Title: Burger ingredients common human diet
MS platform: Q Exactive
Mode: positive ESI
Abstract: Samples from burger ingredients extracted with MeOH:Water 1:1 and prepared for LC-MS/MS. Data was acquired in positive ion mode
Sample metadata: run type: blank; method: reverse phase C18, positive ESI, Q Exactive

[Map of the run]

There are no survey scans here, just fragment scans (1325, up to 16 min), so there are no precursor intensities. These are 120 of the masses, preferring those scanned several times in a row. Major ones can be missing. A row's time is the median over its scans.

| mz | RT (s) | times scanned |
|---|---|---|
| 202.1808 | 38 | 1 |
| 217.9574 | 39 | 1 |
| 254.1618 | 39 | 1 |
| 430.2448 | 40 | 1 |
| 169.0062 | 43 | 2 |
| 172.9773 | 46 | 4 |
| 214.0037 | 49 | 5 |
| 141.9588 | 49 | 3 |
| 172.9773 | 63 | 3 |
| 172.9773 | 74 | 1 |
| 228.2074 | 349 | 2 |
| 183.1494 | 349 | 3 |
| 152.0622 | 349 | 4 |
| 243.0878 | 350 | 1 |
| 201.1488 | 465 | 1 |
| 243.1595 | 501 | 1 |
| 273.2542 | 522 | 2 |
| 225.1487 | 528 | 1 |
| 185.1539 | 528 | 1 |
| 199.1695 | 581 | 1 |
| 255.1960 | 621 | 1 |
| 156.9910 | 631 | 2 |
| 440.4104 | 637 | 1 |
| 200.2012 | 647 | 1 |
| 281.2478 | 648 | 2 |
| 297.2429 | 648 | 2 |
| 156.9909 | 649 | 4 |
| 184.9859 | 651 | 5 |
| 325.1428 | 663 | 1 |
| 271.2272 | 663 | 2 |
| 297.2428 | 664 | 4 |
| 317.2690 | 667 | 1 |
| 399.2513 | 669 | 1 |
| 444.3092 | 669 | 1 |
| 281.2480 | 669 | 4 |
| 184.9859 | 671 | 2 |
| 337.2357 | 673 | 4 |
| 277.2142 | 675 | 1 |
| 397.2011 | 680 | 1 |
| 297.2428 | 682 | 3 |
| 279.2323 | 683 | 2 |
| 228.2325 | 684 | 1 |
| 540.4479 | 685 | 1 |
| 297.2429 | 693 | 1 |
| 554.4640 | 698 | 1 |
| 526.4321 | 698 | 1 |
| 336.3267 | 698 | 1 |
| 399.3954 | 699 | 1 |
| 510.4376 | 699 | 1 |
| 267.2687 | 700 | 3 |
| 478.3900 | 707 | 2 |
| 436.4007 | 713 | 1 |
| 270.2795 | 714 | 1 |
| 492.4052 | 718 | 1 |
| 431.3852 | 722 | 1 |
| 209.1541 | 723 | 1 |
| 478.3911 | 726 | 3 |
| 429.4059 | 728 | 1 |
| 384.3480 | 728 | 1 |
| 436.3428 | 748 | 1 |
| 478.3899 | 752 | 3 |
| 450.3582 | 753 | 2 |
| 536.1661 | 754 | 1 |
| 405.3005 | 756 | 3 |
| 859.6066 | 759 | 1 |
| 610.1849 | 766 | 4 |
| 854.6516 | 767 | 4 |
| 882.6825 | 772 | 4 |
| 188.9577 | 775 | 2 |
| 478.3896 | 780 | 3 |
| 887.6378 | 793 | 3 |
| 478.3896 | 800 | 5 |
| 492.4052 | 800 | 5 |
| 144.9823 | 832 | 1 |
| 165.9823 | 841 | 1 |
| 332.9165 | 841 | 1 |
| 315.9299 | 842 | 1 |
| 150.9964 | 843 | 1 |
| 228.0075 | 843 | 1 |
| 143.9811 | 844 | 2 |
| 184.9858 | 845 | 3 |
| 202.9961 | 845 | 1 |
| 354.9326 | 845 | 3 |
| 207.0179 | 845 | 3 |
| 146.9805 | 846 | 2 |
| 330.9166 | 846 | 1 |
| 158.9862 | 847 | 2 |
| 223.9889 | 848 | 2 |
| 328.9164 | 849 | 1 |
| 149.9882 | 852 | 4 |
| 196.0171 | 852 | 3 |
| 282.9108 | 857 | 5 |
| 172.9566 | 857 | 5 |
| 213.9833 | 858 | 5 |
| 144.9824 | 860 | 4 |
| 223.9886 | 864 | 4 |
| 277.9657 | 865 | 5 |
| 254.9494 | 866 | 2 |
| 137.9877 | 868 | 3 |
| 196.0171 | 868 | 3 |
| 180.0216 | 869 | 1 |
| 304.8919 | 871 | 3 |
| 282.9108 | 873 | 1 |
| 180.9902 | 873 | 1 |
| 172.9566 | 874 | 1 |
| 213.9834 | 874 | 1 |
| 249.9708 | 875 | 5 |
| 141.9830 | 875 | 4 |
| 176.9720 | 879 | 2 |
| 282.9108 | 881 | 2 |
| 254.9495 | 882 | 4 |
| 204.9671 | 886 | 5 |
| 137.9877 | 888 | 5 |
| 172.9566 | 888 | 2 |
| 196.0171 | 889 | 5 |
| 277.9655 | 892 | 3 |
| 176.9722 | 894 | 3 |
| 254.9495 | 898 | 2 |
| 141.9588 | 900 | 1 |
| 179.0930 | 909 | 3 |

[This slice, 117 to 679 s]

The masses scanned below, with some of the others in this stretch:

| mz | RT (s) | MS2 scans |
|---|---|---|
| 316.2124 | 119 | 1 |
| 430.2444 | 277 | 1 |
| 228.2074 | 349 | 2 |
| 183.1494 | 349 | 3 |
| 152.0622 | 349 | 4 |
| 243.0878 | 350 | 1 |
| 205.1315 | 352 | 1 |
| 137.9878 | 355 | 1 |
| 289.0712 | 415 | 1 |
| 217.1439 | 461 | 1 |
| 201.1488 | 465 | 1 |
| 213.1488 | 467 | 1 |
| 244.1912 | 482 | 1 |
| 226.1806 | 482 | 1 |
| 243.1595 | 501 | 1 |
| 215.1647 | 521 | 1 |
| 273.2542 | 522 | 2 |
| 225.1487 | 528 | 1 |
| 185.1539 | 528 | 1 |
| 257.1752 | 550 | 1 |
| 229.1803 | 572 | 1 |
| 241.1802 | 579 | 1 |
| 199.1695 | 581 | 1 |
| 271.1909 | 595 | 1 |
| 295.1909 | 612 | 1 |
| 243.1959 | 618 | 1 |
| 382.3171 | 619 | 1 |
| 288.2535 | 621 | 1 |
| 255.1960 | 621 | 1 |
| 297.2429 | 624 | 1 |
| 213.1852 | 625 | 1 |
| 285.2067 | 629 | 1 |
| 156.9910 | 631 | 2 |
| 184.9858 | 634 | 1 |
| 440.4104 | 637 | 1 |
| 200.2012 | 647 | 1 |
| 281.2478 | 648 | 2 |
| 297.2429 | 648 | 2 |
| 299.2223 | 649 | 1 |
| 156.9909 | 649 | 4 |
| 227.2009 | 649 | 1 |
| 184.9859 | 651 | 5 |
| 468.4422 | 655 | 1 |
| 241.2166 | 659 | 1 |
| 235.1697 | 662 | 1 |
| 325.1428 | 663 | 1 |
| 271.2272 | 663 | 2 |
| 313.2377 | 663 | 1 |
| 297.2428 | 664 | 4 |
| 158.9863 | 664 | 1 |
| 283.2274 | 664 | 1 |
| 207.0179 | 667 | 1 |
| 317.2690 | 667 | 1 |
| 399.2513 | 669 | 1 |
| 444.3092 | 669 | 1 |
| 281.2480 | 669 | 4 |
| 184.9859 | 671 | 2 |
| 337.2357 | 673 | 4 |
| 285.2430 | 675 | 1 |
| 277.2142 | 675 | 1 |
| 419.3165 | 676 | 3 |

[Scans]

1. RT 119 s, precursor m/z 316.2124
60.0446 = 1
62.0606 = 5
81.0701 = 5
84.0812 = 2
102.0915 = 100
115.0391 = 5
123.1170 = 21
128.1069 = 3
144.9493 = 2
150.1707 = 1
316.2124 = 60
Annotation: Assigned product ions: 123.1170 C9H15+, 115.0391 C5H7O3+, 102.0915 C5H12NO+, 81.0701 C6H9+, 62.0606 C2H8NO+. Ion C16H30NO5+, likely [M+H]+ of C16H29NO5; structure open. Likely class: Fatty Acyls.
Ranked candidates for C16H29NO5 [M+H]+:
  COC(=O)CCC(=O)OCCN1C(C)(C)CC(O)CC1(C)C, p=11%
  CC1(C)CC(OC(=O)CCCC(=O)O)CC(C)(C)N1CCO (in silico), p=3%
  COC(=O)CCC(=O)OC1CC(C)(C)N(CCO)C(C)(C)C1 (in silico), p=3%
  none of these, p=83%

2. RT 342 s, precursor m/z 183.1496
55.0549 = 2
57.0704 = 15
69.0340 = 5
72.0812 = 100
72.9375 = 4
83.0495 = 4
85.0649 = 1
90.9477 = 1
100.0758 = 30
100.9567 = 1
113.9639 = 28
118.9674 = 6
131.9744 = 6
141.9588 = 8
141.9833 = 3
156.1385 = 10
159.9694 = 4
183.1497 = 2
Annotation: Ion C10H19N2O+, likely [M+H]+ of C10H18N2O; structure open.

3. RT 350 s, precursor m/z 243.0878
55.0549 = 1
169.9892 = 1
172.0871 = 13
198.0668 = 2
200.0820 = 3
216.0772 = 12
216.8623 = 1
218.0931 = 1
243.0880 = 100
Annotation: Assigned ions: 216.0772 C11H10N3O2+, 200.0820 C11H10N3O+, 198.0668 C11H8N3O+, 172.0871 C10H10N3+, 55.0549 C4H7+. Best structure, with high confidence: lumichrome, Cc1cc2nc3[nH]c(=O)[nH]c(=O)c3nc2cc1C (C12H10N4O2, [M+H]+). Likely class: Pteridines and derivatives.
Ranked candidates for C12H10N4O2 [M+H]+:
  lumichrome, Cc1cc2nc3[nH]c(=O)[nH]c(=O)c3nc2cc1C, p=94%
  none of these, p=6%

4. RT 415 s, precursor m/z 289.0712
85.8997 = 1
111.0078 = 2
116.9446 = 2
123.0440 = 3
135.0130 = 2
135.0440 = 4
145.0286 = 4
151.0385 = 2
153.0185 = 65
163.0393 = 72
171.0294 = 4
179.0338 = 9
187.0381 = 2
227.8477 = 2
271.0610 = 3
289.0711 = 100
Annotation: Peaks explained: 179.0338 C9H7O4+, 163.0393 C9H7O3+, 153.0185 C7H5O4+. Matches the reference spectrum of Eriodictyol. Formula C15H12O6, ion [M+H]+, structure O=C1CC(c2ccc(O)c(O)c2)Oc2cc(O)cc(O)c21. The spectrum does not separate it from O=C1c2cc(O)cc(O)c2OCC1c1ccc(O)c(O)c1.

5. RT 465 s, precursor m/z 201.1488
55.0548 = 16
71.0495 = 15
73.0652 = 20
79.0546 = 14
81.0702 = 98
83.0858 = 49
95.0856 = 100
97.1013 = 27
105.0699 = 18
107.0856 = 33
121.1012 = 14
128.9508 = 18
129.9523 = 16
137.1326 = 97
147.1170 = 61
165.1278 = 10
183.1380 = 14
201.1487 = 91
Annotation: Fragments: 137.1326 C10H17+, 95.0856 C7H11+, 81.0702 C6H9+. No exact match. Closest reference: Brassylic acid, O=C(O)CCCCCCCCCCCC(=O)O ([M+H-H2O]+ 227.1642), shifted by -26.0157 (-C2H2). (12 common, 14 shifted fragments) That gives C11H21O3+. The link is tentative.

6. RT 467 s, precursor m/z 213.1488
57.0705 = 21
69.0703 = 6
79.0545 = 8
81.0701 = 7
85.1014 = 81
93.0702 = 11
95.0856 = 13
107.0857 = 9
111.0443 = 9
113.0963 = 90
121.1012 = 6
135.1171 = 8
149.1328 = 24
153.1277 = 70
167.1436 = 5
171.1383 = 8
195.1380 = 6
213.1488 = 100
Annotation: Assigned product ions: 153.1277 C10H17O+, 149.1328 C11H17+, 113.0963 C7H13O+, 85.1014 C6H13+. Composition C12H21O3+; not identified further.

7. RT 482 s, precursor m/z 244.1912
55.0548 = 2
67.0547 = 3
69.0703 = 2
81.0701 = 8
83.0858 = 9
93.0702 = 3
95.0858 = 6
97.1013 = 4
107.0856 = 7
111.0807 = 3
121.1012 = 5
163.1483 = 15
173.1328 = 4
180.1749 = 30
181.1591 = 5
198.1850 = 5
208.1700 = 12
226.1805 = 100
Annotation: Ion C13H26NO3+, likely [M+H]+ of C13H25NO3; structure open. Likely class: Fatty Acyls.
Ranked candidates for C13H25NO3 [M+H]+:
  13-amino-13-oxotridecanoic acid, NC(=O)CCCCCCCCCCCC(=O)O (in silico), p=21%
  none of these, p=79%

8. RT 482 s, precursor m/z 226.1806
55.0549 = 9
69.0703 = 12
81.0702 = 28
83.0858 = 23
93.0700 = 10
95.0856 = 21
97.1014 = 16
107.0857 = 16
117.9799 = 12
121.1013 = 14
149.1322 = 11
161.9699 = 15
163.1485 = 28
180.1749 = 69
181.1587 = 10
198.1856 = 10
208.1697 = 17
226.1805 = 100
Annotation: Comes out with scan 7, and the two masses fit one molecule, C13H25NO3, as [M+H]+ there and [M+H-H2O]+ here. So this ion is probably C13H24NO2+.

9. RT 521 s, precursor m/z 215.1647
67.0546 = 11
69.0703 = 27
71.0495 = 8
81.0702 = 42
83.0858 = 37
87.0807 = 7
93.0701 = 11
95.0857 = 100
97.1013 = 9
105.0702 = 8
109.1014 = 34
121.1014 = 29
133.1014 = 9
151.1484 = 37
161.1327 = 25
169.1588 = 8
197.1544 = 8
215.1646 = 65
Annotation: Fragment formulas: 151.1484 C11H19+, 95.0857 C7H11+, 83.0858 C6H11+, 81.0702 C6H9+. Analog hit: Dodecanedioic acid | O=C(O)CCCCCCCCCCC(=O)O | [M+H-H2O]+ | delta +2.0157 | +H2. 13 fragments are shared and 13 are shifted. Ion formula C12H23O3+. Probably two more hydrogens (a reduced form); the site is not known. The formula is firmer than the structure.

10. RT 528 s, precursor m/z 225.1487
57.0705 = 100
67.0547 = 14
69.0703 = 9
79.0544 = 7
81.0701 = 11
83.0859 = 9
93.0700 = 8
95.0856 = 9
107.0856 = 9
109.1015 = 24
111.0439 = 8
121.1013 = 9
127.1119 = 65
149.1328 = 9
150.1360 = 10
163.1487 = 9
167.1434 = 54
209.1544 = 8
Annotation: Fragment formulas: 127.1119 C8H15O+, 57.0705 C4H9+. Composition C13H21O3+; not identified further.

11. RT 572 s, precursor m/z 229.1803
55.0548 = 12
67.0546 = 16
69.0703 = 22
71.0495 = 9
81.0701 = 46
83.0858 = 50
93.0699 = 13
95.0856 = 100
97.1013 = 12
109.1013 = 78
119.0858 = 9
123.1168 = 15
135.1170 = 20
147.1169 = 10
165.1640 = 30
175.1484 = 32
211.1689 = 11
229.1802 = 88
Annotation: Assigned ions: 109.1013 C8H13+, 95.0856 C7H11+. Composition C13H25O3+; not identified further.

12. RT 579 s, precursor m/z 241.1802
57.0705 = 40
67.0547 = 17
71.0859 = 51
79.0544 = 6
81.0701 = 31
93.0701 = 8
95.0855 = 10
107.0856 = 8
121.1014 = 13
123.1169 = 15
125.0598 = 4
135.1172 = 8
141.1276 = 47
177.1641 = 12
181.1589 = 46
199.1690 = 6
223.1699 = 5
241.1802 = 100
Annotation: Assigned ions: 181.1589 C12H21O+, 141.1276 C9H17O+, 71.0859 C5H11+. Composition C14H25O3+; not identified further.

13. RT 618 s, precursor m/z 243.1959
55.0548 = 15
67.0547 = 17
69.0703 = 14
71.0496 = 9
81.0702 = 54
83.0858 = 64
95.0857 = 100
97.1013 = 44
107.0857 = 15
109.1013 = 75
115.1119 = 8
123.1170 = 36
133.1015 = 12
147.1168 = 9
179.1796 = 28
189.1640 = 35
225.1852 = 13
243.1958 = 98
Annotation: Assigned product ions: 123.1170 C9H15+, 109.1013 C8H13+, 97.1013 C7H13+, 95.0857 C7H11+, 83.0858 C6H11+, 81.0702 C6H9+. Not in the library, but it fragments like FA 18:2;O offset by -54.0470 = -C4H6. 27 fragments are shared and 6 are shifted. Ion C14H27O3+, neutral C14H26O3. Treat the relationship as a lead only.

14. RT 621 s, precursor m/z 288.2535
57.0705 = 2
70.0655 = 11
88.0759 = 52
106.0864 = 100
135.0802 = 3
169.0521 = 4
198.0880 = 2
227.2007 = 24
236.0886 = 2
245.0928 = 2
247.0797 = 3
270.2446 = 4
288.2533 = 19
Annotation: Fragment formulas: 106.0864 C4H12NO2+, 88.0759 C4H10NO+. [M+H]+, C16H33NO3, CCCCCCCCCCCC(=O)N(CCO)CCO, Lauryl diethanolamide [level 2] Chain isomers are possible. Class: Lipids and lipid-like molecules / Fatty Acyls.

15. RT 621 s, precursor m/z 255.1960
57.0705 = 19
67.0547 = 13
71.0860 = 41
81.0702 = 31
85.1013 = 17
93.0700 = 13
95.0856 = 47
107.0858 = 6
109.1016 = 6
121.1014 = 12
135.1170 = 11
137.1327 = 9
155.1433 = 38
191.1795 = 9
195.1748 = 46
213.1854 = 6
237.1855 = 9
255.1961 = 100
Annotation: Peaks explained: 195.1748 C13H23O+, 155.1433 C10H19O+, 95.0856 C7H11+, 71.0860 C5H11+. Composition C15H27O3+; not identified further.

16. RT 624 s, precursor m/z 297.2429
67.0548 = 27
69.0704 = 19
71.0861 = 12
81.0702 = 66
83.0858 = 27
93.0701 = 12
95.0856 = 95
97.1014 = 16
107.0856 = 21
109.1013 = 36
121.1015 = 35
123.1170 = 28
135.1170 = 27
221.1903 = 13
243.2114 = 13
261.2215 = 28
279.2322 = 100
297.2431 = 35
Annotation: Fragments: 279.2322 C18H31O2+, 95.0856 C7H11+. Composition C18H33O3+; not identified further.

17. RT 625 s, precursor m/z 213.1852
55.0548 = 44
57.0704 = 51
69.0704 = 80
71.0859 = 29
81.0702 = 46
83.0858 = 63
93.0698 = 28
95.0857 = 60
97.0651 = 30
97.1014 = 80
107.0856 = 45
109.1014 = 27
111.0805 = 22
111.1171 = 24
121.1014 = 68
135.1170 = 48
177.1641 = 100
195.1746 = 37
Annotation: Peaks explained: 177.1641 C13H21+, 97.1014 C7H13+, 69.0704 C5H9+. Composition C13H25O2+; not identified further.
Ranked candidates:
  13-Hydroxytridecanoic acid, O=C(O)CCCCCCCCCCCCO as [M+H-H2O]+, p=4%
  delta-Tridecalactone, CCCCCCCCC1CCCC(=O)O1 as [M+H]+, p=4%
  8-hydroxytridecanoic acid, CCCCCC(O)CCCCCCC(=O)O as [M+H-H2O]+, p=3%
  none of these, p=89%

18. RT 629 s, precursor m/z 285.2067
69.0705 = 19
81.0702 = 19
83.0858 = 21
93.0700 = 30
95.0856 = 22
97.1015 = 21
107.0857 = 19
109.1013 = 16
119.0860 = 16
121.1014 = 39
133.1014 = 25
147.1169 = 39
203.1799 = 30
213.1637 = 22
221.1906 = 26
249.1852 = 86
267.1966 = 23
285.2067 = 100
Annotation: Fragment formulas: 249.1852 C16H25O2+, 203.1799 C15H23+, 147.1169 C11H15+, 133.1014 C10H13+, 121.1014 C9H13+, 93.0700 C7H9+. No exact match. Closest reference: FA 18:2;O3 ([M+H-H2O]+ 311.2217), shifted by -26.0157 (-C2H2). 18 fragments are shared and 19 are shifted. Ion formula C16H29O4+. Treat the relationship as a lead only.

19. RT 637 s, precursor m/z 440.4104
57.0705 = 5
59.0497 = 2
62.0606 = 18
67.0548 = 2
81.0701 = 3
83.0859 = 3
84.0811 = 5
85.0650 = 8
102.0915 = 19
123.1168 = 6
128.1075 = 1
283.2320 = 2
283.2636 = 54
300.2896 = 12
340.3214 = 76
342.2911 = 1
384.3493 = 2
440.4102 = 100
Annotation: Assigned product ions: 340.3214 C21H42NO2+, 283.2636 C18H35O2+, 102.0915 C5H12NO+. Ion C27H54NO3+, likely [M+H]+ of C27H53NO3; structure open. Likely class: Fatty Acyls.
Ranked candidates for C27H53NO3 [M+H]+:
  CCCCCCCCCCCCCCCC(=O)OCCN1C(C)(C)CC(O)CC1(C)C (in silico), p=20%
  none of these, p=80%

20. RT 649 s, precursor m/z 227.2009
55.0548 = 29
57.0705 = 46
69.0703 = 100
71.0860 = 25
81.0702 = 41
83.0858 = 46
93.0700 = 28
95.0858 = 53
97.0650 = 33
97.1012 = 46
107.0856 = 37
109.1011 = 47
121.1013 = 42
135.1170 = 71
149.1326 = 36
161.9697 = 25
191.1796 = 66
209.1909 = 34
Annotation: Fragment formulas: 191.1796 C14H23+, 109.1011 C8H13+, 95.0858 C7H11+, 69.0703 C5H9+. Composition C14H27O2+; not identified further.

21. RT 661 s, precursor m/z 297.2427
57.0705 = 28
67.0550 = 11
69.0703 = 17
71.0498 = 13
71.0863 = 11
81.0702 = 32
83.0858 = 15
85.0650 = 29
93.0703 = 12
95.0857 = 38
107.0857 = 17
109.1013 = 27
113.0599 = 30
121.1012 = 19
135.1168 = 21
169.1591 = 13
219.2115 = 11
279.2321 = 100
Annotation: Fragments: 279.2321 C18H31O2+, 95.0857 C7H11+. Composition C18H33O3+; not identified further.

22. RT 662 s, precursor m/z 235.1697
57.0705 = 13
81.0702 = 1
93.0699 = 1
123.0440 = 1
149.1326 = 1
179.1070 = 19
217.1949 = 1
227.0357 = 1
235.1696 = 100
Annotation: Assigned product ions: 179.1070 C11H15O2+, 57.0705 C4H9+. Composition C15H23O2+; not identified further.

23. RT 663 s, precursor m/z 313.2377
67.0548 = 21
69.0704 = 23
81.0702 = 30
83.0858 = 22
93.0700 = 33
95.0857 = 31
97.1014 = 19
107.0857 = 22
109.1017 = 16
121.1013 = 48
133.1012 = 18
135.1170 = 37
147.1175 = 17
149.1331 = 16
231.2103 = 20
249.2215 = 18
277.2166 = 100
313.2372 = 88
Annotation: Assigned product ions: 277.2166 C18H29O2+, 135.1170 C10H15+, 121.1013 C9H13+. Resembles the [M+H-H2O]+ spectrum of FA 18:2;O3 (m/z 311.2217); the precursor differs by +H2. 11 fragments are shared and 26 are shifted. Ion formula C18H33O4+. Likely change: two more hydrogens (a reduced form). The scaffold is a hypothesis.

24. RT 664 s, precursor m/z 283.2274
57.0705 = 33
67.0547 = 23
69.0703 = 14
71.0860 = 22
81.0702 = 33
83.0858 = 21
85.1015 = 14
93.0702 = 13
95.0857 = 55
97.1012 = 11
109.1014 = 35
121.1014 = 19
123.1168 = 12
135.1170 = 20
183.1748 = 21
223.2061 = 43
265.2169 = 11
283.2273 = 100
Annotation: Assigned product ions: 223.2061 C15H27O+, 109.1014 C8H13+, 95.0857 C7H11+, 81.0702 C6H9+, 67.0547 C5H7+, 57.0705 C4H9+. Composition C17H31O3+; not identified further.

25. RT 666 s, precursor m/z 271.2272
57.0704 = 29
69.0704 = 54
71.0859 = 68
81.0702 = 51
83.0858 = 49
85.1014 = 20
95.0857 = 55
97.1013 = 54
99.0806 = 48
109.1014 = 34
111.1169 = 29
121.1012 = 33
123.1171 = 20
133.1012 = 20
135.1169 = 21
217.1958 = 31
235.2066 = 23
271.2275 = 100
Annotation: Fragments: 97.1013 C7H13+, 95.0857 C7H11+, 83.0858 C6H11+, 81.0702 C6H9+, 71.0859 C5H11+, 69.0704 C5H9+. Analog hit: FA 18:2;O | [M+H]+ | delta -26.0157 | -C2H2. 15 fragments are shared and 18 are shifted. Ion C16H31O3+, neutral C16H30O3. Suggests C2H2 fewer. The scaffold is a hypothesis.

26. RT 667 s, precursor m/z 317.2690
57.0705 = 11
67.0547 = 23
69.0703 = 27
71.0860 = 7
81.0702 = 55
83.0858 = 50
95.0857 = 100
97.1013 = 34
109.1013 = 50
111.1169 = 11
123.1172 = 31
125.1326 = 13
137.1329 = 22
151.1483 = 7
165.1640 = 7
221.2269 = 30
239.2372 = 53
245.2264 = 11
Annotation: Fragments: 239.2372 C16H31O+, 109.1013 C8H13+, 95.0857 C7H11+, 81.0702 C6H9+. Ion C18H37O4+, likely [M+H]+ of C18H36O4; structure open. Likely class: Fatty Acyls.
Ranked candidates for C18H36O4 [M+H]+:
  2,4-dihydroxyhexadecyl acetate, CCCCCCCCCCCCC(O)CC(O)COC(C)=O, p=15%
  none of these, p=85%

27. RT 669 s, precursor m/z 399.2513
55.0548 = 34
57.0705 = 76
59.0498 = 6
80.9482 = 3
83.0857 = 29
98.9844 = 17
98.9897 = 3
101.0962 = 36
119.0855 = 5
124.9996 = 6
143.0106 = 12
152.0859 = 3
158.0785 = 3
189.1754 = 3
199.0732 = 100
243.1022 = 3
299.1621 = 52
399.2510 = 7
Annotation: Peaks explained: 199.0732 C6H16O5P+, 57.0705 C4H9+. Best structure, with high confidence: Tri(butoxyethyl)phosphate, CCCCOCCOP(=O)(OCCOCCCC)OCCOCCCC (C18H39O7P, [M+H]+). Likely class: Organic phosphoric acids and derivatives.
Ranked candidates for C18H39O7P [M+H]+:
  Tri(butoxyethyl)phosphate, CCCCOCCOP(=O)(OCCOCCCC)OCCOCCCC, p=97%
  none of these, p=3%

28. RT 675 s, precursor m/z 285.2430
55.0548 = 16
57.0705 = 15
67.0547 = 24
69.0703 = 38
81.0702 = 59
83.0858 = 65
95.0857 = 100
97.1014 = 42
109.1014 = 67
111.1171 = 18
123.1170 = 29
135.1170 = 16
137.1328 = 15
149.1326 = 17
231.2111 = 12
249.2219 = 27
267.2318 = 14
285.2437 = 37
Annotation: Assigned ions: 109.1014 C8H13+, 97.1014 C7H13+, 95.0857 C7H11+, 83.0858 C6H11+, 81.0702 C6H9+, 69.0703 C5H9+. Level 3: related to FA 16:1, with +CH2O (+30.0106 Da). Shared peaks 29, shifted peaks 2. That gives C17H32O3 ([M+H]+). The scaffold is a hypothesis.

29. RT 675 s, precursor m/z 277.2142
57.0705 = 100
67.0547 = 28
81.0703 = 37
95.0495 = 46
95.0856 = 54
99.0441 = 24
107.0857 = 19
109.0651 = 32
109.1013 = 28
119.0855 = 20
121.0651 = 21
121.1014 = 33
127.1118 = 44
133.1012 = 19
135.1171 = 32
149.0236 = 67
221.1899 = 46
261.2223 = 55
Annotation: Composition C16H30NaO2+; not identified further. Another ion of the same compound would help confirm this.

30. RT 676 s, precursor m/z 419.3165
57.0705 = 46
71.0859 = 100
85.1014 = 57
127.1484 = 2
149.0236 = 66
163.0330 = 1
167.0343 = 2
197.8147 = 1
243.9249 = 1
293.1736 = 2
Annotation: Fragment formulas: 149.0236 C8H5O3+, 85.1014 C6H13+, 71.0859 C5H11+. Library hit: Diisononyl phthalate; C26H42O4; [M+H]+; CC(C)CCCCCCOC(=O)c1ccccc1C(=O)OCCCCCCC(C)C. Alternative with the same formula: Maxacalcitol (C=C1C(=CC=C2CCCC3(C)C2CCC3C(C)OCCC(C)(C)O)CC(O)CC1O).

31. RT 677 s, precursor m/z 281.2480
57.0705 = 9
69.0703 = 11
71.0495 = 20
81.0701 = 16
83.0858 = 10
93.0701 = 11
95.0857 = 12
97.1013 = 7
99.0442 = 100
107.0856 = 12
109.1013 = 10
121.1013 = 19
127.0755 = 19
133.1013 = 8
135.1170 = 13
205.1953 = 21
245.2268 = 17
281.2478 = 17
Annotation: Fragment formulas: 205.1953 C15H25+, 99.0442 C5H7O2+, 71.0495 C4H7O+. Composition C18H33O2+; not identified further.
Ranked candidates for C18H32O2 [M+H]+:
  octadec-9-ene-2,5-dione, CCCCCCCCC=CCCCC(=O)CCC(C)=O, p=6%
  none of these, p=94%

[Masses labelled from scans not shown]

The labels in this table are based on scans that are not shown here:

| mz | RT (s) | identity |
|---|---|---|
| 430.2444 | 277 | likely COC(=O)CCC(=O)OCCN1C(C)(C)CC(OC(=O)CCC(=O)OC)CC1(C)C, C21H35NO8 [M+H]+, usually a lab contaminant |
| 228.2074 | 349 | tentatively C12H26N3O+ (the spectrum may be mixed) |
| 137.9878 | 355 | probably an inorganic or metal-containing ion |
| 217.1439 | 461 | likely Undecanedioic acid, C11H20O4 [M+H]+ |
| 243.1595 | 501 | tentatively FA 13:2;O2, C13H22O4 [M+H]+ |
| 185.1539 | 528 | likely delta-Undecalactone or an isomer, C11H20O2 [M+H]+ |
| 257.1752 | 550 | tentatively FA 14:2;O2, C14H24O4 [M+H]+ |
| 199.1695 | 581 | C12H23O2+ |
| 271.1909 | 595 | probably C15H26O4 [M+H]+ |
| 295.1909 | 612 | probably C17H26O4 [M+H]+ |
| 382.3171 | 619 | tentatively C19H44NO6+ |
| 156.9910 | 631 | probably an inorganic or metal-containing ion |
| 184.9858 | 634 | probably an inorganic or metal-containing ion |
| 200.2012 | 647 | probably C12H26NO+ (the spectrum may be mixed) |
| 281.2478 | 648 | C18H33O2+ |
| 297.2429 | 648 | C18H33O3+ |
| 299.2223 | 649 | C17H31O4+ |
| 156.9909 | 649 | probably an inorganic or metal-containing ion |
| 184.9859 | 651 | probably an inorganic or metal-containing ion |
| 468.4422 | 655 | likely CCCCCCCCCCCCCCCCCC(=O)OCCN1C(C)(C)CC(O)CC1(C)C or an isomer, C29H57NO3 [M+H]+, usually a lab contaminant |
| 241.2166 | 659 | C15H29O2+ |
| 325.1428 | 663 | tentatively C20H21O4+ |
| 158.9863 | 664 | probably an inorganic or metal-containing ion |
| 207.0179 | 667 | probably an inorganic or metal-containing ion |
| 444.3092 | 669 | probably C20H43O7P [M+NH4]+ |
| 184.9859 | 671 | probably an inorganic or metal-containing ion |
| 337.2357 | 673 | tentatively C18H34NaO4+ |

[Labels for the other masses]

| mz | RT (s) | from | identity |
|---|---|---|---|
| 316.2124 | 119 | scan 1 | probably C16H29NO5 [M+H]+ |
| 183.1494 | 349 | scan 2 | probably C10H18N2O [M+H]+ |
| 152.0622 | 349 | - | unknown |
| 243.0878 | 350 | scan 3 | lumichrome, C12H10N4O2 [M+H]+ |
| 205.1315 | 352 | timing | probably [M+Na]+ of the molecule that gives 183.1494 (C10H18N2O) |
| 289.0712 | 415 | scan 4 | putatively Eriodictyol or an isomer, C15H12O6 [M+H]+ |
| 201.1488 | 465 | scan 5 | C11H21O3+ |
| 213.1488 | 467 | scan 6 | C12H21O3+ |
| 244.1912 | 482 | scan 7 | probably C13H25NO3 [M+H]+ |
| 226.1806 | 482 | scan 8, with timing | probably [M+H-H2O]+ of the molecule that gives 244.1912 (C13H25NO3) |
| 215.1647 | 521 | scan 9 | C12H23O3+ |
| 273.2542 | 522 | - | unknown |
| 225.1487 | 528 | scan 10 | C13H21O3+ |
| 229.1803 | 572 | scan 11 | C13H25O3+ |
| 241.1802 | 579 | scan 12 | C14H25O3+ |
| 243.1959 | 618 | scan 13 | C14H27O3+ |
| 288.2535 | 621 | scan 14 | putatively Lauryl diethanolamide or an isomer, C16H33NO3 [M+H]+, usually a lab contaminant |
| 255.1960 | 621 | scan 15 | C15H27O3+ |
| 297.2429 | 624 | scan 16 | C18H33O3+ |
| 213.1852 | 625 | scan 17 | C13H25O2+ |
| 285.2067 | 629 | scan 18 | C16H29O4+ |
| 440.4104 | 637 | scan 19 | probably C27H53NO3 [M+H]+ |
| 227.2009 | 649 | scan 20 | C14H27O2+ |
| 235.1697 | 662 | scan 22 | C15H23O2+ |
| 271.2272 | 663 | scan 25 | probably C16H30O3 [M+H]+ |
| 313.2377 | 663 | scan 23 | C18H33O4+ |
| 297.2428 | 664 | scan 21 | C18H33O3+ |
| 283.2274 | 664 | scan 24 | C17H31O3+ |
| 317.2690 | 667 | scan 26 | probably C18H36O4 [M+H]+ |
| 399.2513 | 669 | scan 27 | Tri(butoxyethyl)phosphate, C18H39O7P [M+H]+, usually a lab contaminant |
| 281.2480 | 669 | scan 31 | C18H33O2+ |
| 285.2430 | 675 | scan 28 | probably C17H32O3 [M+H]+ |
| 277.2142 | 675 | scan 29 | probably C16H30NaO2+ |
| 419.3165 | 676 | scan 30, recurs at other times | putatively Diisononyl phthalate or an isomer, C26H42O4 [M+H]+, usually a lab contaminant (perhaps background, or a peak's tail) |

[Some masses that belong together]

- At 349 s, 2 masses probably come from one molecule, C10H18N2O: 183.1494 [M+H]+ and 205.1315 [M+Na]+.
- At 482 s, 2 masses probably come from one molecule, C13H25NO3: 244.1912 [M+H]+ and 226.1806 [M+H-H2O]+.